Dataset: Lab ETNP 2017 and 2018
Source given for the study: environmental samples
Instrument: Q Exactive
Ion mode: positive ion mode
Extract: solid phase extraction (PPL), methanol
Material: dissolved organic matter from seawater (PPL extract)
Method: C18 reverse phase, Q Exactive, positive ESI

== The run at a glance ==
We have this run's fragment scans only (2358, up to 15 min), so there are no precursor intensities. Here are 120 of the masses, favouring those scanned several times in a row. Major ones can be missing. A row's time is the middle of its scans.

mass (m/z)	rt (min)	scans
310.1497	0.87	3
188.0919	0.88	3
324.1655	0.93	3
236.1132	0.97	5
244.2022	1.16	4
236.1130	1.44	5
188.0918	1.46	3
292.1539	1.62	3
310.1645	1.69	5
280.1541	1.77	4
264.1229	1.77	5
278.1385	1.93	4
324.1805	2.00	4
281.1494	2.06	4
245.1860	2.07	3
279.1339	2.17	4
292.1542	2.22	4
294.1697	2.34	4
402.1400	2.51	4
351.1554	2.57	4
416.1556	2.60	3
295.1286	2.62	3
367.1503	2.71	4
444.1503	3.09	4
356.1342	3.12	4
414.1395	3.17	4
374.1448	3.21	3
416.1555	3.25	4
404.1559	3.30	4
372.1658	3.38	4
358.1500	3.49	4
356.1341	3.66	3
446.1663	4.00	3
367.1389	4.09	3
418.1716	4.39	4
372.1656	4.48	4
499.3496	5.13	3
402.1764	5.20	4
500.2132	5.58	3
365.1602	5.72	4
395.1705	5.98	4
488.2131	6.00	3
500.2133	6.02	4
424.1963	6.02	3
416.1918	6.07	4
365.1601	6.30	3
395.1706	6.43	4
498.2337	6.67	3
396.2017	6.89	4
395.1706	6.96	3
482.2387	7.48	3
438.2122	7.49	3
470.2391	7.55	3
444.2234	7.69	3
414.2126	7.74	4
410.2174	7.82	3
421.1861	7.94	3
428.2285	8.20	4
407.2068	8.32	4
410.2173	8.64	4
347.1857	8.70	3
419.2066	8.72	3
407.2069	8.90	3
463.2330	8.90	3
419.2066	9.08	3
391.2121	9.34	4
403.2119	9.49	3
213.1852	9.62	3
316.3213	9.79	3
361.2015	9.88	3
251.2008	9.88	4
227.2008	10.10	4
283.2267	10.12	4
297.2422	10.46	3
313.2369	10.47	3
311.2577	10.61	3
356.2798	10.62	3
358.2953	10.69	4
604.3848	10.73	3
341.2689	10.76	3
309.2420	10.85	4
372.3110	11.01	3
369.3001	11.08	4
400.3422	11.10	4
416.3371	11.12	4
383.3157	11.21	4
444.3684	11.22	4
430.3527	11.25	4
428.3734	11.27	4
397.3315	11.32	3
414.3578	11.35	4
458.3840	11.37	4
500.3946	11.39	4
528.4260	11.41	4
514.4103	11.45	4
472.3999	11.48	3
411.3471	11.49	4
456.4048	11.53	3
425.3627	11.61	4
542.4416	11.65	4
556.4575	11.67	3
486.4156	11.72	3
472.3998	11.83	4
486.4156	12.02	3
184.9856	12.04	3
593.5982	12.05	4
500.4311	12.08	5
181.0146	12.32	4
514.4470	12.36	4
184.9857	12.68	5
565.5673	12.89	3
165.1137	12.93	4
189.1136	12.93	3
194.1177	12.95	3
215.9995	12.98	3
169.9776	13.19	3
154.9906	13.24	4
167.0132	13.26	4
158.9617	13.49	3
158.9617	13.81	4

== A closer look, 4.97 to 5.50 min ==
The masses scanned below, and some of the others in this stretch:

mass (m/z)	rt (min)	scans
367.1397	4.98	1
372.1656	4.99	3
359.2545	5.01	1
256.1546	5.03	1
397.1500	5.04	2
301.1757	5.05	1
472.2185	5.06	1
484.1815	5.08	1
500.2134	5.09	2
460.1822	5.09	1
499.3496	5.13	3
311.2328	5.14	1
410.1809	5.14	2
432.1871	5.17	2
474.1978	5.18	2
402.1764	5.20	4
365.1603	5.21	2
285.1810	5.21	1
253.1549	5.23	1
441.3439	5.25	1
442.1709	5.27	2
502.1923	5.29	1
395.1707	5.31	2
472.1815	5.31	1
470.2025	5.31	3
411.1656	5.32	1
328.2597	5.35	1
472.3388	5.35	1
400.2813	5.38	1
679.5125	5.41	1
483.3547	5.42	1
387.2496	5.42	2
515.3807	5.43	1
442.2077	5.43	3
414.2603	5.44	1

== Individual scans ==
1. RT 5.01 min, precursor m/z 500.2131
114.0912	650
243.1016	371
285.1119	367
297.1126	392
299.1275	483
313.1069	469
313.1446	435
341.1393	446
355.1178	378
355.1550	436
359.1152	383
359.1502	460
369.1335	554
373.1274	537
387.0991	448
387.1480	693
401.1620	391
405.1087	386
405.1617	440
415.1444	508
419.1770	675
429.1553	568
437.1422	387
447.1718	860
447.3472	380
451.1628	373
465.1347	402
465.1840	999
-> Best ion formula, uncertain: C23H34NO11+.

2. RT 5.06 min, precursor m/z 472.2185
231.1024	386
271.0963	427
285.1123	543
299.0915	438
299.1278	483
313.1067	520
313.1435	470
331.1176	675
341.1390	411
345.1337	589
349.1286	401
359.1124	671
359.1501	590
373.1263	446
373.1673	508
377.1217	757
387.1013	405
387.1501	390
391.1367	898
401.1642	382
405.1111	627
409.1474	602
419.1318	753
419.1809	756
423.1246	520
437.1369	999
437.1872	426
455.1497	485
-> Composition C22H34NO10+; not identified further.

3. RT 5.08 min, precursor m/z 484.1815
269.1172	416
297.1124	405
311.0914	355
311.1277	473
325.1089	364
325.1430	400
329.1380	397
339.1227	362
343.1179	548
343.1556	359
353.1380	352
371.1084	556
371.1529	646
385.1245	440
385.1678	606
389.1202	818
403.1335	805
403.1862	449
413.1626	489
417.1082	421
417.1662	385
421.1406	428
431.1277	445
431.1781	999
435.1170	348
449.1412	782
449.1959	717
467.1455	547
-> Best ion formula, uncertain: C22H30NO11+.

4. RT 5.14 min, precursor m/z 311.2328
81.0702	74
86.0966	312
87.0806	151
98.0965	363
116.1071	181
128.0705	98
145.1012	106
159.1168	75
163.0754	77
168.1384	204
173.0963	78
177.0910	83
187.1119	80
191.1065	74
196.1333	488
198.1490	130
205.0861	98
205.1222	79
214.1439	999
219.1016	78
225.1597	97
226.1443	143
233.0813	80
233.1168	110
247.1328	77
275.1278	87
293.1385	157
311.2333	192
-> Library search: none. Formula candidates: C17H31N2O3+ 0.30. Fragments with one fitting formula: 159.1168 C12H15+, 145.1012 C11H13+, 98.0965 C6H12N+, 87.0806 C5H11O+, 86.0966 C5H12N+, 81.0702 C6H9+.

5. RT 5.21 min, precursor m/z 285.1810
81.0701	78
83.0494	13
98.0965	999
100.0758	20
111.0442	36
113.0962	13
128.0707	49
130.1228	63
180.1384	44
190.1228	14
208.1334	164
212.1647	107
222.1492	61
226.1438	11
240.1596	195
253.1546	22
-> Best ion formula, uncertain: C14H25N2O4+. This ion alone may not settle the call.
Peaks:
  81.0701 C6H9+
  98.0965 C6H12N+
  128.0707 C6H10NO2+
  130.1228 C7H16NO+
  180.1384 C11H18NO+
  208.1334 C12H18NO2+
  212.1647 C12H22NO2+
  222.1492 C13H20NO2+
  240.1596 C13H22NO3+

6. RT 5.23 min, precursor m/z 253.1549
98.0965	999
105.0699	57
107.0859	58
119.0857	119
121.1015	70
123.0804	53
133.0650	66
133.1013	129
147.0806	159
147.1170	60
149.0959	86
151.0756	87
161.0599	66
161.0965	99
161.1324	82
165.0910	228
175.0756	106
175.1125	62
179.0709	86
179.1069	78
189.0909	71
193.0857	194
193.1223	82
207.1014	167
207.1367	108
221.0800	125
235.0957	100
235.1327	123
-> Best ion formula, uncertain: C13H21N2O3+.
Peaks:
  98.0965 C6H12N+
  105.0699 C8H9+
  107.0859 C8H11+
  119.0857 C9H11+
  121.1015 C9H13+
  123.0804 C8H11O+
  133.0650 C9H9O+
  133.1013 C10H13+
  147.0806 C10H11O+
  147.1170 C11H15+
  149.0959 C10H13O+
  151.0756 C9H11O2+
  161.0599 C10H9O2+
  161.0965 C11H13O+
  161.1324 C12H17+
  165.0910 C10H13O2+
  175.0756 C11H11O2+
  175.1125 C12H15O+
  179.0709 C10H11O3+
  179.1069 C11H15O2+
  189.0909 C12H13O2+
  193.0857 C11H13O3+
  193.1223 C12H17O2+
  207.1014 C12H15O3+

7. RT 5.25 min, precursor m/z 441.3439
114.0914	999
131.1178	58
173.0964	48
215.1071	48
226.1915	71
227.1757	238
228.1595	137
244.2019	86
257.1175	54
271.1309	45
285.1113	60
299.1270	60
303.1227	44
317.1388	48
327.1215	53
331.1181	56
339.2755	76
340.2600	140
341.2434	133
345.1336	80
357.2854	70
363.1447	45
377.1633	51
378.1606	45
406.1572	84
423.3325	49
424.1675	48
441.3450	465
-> Likely formula C23H44N4O4 ([M+H]+, ion C23H45N4O4+).
Peaks:
  114.0914 C6H12NO+
  131.1178 C6H15N2O+
  173.0964 C12H13O+
  215.1071 C14H15O2+
  226.1915 C12H24N3O+
  227.1757 C12H23N2O2+
  228.1595 C12H22NO3+
  244.2019 C12H26N3O2+
  339.2755 C18H35N4O2+
  340.2600 C18H34N3O3+
  341.2434 C18H33N2O4+
  357.2854 C18H37N4O3+
  423.3325 C23H43N4O3+
  441.3450 C23H45N4O4+ (precursor)

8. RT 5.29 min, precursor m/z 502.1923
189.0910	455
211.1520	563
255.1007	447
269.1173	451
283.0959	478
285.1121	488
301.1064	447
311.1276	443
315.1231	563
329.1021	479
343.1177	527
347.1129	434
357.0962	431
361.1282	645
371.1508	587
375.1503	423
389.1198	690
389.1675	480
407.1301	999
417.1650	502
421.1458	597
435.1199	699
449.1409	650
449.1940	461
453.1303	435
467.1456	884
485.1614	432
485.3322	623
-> Best ion formula, uncertain: C22H32NO12+.
Peaks:
  189.0910 C12H13O2+
  255.1007 C16H15O3+
  269.1173 C17H17O3+
  311.1276 C19H19O4+
  343.1177 C19H19O6+
  357.0962 C19H17O7+
  361.1282 C19H21O7+
  371.1508 C21H23O6+
  375.1503 C13H27O12+
  417.1650 C18H27NO10+•

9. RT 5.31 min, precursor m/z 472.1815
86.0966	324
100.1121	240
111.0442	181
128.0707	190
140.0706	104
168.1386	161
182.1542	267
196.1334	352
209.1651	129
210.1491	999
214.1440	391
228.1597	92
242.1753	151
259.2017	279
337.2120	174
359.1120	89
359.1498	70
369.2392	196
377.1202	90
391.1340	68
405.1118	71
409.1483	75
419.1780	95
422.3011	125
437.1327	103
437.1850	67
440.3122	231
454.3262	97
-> Best ion formula, uncertain: C21H30NO11+.
Peaks:
  111.0442 C6H7O2+
  168.1386 C10H18NO+
  182.1542 C11H20NO+
  196.1334 C11H18NO2+
  210.1491 C12H20NO2+
  214.1440 C11H20NO3+
  228.1597 C12H22NO3+
  242.1753 C13H24NO3+
  359.1120 C19H19O7+
  359.1498 C20H23O6+
  409.1483 C20H25O9+

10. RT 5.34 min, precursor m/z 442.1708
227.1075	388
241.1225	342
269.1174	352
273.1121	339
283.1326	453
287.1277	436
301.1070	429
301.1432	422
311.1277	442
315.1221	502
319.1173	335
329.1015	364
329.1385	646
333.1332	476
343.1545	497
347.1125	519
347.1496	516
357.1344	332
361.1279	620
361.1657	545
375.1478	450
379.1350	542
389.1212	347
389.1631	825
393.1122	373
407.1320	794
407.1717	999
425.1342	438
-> Likely formula C20H24O10 ([M+NH4]+, ion C20H28NO10+).
Peaks:
  227.1075 C15H15O2+
  241.1225 C16H17O2+
  269.1174 C17H17O3+
  273.1121 C16H17O4+
  283.1326 C18H19O3+
  287.1277 C17H19O4+
  301.1070 C17H17O5+
  301.1432 C18H21O4+
  311.1277 C19H19O4+
  315.1221 C18H19O5+
  319.1173 C17H19O6+
  329.1015 C18H17O6+
  329.1385 C19H21O5+
  333.1332 C18H21O6+
  347.1125 C18H19O7+
  347.1496 C19H23O6+
  361.1279 C19H21O7+
  389.1212 C20H21O8+
  407.1320 C20H23O9+

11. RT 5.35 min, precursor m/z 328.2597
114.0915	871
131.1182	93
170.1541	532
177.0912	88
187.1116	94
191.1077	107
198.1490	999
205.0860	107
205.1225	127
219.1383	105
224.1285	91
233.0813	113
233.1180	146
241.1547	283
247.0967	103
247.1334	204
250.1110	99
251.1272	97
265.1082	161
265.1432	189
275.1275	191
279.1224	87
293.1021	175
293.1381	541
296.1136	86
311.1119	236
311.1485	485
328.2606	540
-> Likely formula C17H33N3O3 ([M+H]+, ion C17H34N3O3+).

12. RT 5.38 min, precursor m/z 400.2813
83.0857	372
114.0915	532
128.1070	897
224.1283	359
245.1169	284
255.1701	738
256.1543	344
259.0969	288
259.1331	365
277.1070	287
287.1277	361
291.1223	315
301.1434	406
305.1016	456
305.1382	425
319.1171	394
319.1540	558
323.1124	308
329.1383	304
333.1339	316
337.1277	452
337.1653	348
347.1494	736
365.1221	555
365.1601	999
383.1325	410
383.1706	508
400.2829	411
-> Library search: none. No confident formula. Fragments with one fitting formula: 114.0915 C6H12NO+, 83.0857 C6H11+.

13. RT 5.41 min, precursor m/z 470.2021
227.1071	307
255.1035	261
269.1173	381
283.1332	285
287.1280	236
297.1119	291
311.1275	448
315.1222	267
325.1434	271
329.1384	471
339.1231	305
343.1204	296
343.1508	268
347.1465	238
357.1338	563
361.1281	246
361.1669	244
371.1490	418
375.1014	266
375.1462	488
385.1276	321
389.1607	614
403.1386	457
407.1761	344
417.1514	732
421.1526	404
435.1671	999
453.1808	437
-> Composition C22H32NO10+; not identified further.
Peaks:
  227.1071 C15H15O2+
  255.1035 C19H13N+•
  287.1280 C17H19O4+
  311.1275 C19H19O4+
  325.1434 C20H21O4+
  329.1384 C19H21O5+
  339.1231 C20H19O5+
  357.1338 C20H21O6+
  361.1281 C19H21O7+
  371.1490 C21H23O6+
  385.1276 C21H21O7+
  389.1607 C21H25O7+
  403.1386 C21H23O8+
  435.1671 C22H27O9+

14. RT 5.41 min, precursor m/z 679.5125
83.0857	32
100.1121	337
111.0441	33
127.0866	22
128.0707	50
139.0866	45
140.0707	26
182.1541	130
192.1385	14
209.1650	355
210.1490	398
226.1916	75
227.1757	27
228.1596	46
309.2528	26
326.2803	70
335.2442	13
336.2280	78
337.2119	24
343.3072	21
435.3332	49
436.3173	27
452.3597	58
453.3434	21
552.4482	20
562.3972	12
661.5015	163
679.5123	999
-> [M+H]+ of C36H66N6O6; a weak lead is O=C1CCCCC(=O)NCCCCCCNC(=O)CCCCC(=O)NCCCCCCNC(=O)CCCCC(=O)NCCCCCCN1 or something close to it. Class: Lactams.
Peaks:
  83.0857 C6H11+
  100.1121 C6H14N+
  111.0441 C6H7O2+
  127.0866 C6H11N2O+
  128.0707 C6H10NO2+
  139.0866 C7H11N2O+
  140.0707 C7H10NO2+
  182.1541 C11H20NO+
  209.1650 C12H21N2O+
  210.1490 C12H20NO2+
  226.1916 C12H24N3O+
  227.1757 C12H23N2O2+
  228.1596 C12H22NO3+
  309.2528 C18H33N2O2+
  326.2803 C18H36N3O2+
  336.2280 C18H30N3O3+
  343.3072 C18H39N4O2+
  435.3332 C24H43N4O3+
  436.3173 C24H42N3O4+
  452.3597 C24H46N5O3+
  453.3434 C24H45N4O4+
  552.4482 C30H58N5O4+
  661.5015 C36H65N6O5+
  679.5123 C36H67N6O6+ (precursor)
Structure candidates for C36H66N6O6 [M+H]+, most likely first:
  O=C1CCCCC(=O)NCCCCCCNC(=O)CCCCC(=O)NCCCCCCNC(=O)CCCCC(=O)NCCCCCCN1, p=35%
  none of these, p=65%

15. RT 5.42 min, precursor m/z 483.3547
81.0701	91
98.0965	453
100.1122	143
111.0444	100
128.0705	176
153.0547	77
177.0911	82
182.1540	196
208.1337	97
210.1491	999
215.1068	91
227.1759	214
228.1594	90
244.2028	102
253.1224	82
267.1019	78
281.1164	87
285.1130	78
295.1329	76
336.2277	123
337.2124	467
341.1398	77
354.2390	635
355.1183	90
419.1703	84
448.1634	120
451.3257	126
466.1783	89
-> Likely formula C25H46N4O5 ([M+H]+, ion C25H47N4O5+).
Peaks:
  81.0701 C6H9+
  98.0965 C6H12N+
  100.1122 C6H14N+
  111.0444 C6H7O2+
  128.0705 C6H10NO2+
  153.0547 C8H9O3+
  177.0911 C11H13O2+
  182.1540 C11H20NO+
  208.1337 C12H18NO2+
  210.1491 C12H20NO2+
  215.1068 C14H15O2+
  227.1759 C12H23N2O2+
  228.1594 C12H22NO3+
  244.2028 C12H26N3O2+
  253.1224 C17H17O2+
  336.2277 C18H30N3O3+
  337.2124 C18H29N2O4+
  354.2390 C18H32N3O4+
  451.3257 C24H43N4O4+

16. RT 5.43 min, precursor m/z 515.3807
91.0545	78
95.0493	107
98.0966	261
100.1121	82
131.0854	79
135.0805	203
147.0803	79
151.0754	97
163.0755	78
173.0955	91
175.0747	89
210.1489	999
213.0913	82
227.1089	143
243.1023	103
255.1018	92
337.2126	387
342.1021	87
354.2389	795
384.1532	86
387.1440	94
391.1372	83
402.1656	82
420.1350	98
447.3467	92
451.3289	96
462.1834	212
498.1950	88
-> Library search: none. No confident formula. Fragments with one fitting formula: 131.0854 C10H11+, 100.1121 C6H14N+, 98.0966 C6H12N+, 95.0493 C6H7O+, 91.0545 C7H7+.

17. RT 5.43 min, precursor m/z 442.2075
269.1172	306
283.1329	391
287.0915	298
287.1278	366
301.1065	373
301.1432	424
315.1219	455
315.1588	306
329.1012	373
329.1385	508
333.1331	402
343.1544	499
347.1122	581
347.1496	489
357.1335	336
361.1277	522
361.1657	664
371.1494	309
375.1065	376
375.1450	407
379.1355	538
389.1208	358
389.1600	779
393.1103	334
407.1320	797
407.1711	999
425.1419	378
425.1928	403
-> Likely formula C21H28O9 ([M+NH4]+, ion C21H32NO9+).
Peaks:
  283.1329 C18H19O3+
  301.1432 C18H21O4+
  315.1219 C18H19O5+
  315.1588 C19H23O4+
  329.1012 C18H17O6+
  329.1385 C19H21O5+
  333.1331 C18H21O6+
  343.1544 C20H23O5+
  347.1122 C18H19O7+
  347.1496 C19H23O6+
  357.1335 C20H21O6+
  361.1277 C19H21O7+
  361.1657 C20H25O6+
  371.1494 C21H23O6+
  375.1450 C20H23O7+
  389.1600 C21H25O7+
  407.1711 C21H27O8+

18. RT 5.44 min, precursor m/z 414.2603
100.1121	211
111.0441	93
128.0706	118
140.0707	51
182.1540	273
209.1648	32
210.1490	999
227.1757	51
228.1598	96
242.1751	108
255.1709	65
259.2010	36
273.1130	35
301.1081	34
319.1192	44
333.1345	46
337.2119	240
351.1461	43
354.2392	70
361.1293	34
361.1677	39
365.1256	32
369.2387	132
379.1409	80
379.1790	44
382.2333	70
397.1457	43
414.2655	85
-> Likely formula C20H35N3O6 ([M+H]+, ion C20H36N3O6+).
Peaks:
  100.1121 C6H14N+
  111.0441 C6H7O2+
  128.0706 C6H10NO2+
  140.0707 C7H10NO2+
  182.1540 C11H20NO+
  210.1490 C12H20NO2+
  227.1757 C12H23N2O2+
  228.1598 C12H22NO3+
  242.1751 C13H24NO3+
  255.1709 C13H23N2O3+
  337.2119 C18H29N2O4+
  354.2392 C18H32N3O4+
  369.2387 C19H33N2O5+
  382.2333 C19H32N3O5+

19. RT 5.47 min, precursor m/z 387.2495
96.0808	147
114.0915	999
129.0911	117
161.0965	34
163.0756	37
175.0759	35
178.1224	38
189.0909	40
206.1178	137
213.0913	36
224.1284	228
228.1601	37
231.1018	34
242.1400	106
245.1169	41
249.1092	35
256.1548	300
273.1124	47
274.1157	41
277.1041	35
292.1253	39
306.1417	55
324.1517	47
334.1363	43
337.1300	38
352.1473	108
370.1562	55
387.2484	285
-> Likely formula C19H34N2O6 ([M+H]+, ion C19H35N2O6+).
Peaks:
  96.0808 C6H10N+
  114.0915 C6H12NO+
  129.0911 C7H13O2+
  189.0909 C12H13O2+
  206.1178 C12H16NO2+
  224.1284 C12H18NO3+
  242.1400 C12H20NO4+
  256.1548 C13H22NO4+
  387.2484 C19H35N2O6+ (precursor)

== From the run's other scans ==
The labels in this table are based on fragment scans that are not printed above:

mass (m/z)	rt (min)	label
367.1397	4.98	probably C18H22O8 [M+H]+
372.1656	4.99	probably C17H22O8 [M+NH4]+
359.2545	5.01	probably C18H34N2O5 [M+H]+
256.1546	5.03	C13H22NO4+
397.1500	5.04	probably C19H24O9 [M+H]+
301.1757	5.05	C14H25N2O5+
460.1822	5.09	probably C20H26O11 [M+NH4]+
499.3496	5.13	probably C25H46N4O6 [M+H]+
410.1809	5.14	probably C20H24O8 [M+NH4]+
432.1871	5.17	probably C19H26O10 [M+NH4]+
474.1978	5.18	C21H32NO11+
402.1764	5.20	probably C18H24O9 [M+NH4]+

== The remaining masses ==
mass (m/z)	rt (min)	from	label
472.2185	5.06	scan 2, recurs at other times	probably C22H34NO10+ (perhaps background, or a peak's tail)
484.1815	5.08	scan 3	tentatively C22H30NO11+
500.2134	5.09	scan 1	tentatively C23H34NO11+
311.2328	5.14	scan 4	unknown
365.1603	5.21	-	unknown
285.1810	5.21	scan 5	tentatively C14H25N2O4+
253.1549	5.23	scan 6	tentatively C13H21N2O3+
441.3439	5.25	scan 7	probably C23H44N4O4 [M+H]+
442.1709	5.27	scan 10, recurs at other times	probably C20H24O10 [M+NH4]+ (perhaps background, or a peak's tail)
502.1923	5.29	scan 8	tentatively C22H32NO12+
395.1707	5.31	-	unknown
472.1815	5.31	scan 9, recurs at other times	tentatively C21H30NO11+ (perhaps background, or a peak's tail)
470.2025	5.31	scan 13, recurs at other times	C22H32NO10+ (perhaps background, or a peak's tail)
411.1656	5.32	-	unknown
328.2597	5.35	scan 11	probably C17H33N3O3 [M+H]+
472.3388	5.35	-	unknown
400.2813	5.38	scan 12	unknown
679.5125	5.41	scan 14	tentatively O=C1CCCCC(=O)NCCCCCCNC(=O)CCCCC(=O)NCCCCCCNC(=O)CCCCC(=O)NCCCCCCN1 or an isomer, C36H66N6O6 [M+H]+, usually a lab contaminant
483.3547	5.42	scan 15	probably C25H46N4O5 [M+H]+
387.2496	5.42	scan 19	probably C19H34N2O6 [M+H]+
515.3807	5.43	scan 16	unknown
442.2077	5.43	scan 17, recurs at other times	probably C21H28O9 [M+NH4]+ (perhaps background, or a peak's tail)
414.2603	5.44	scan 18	probably C20H35N3O6 [M+H]+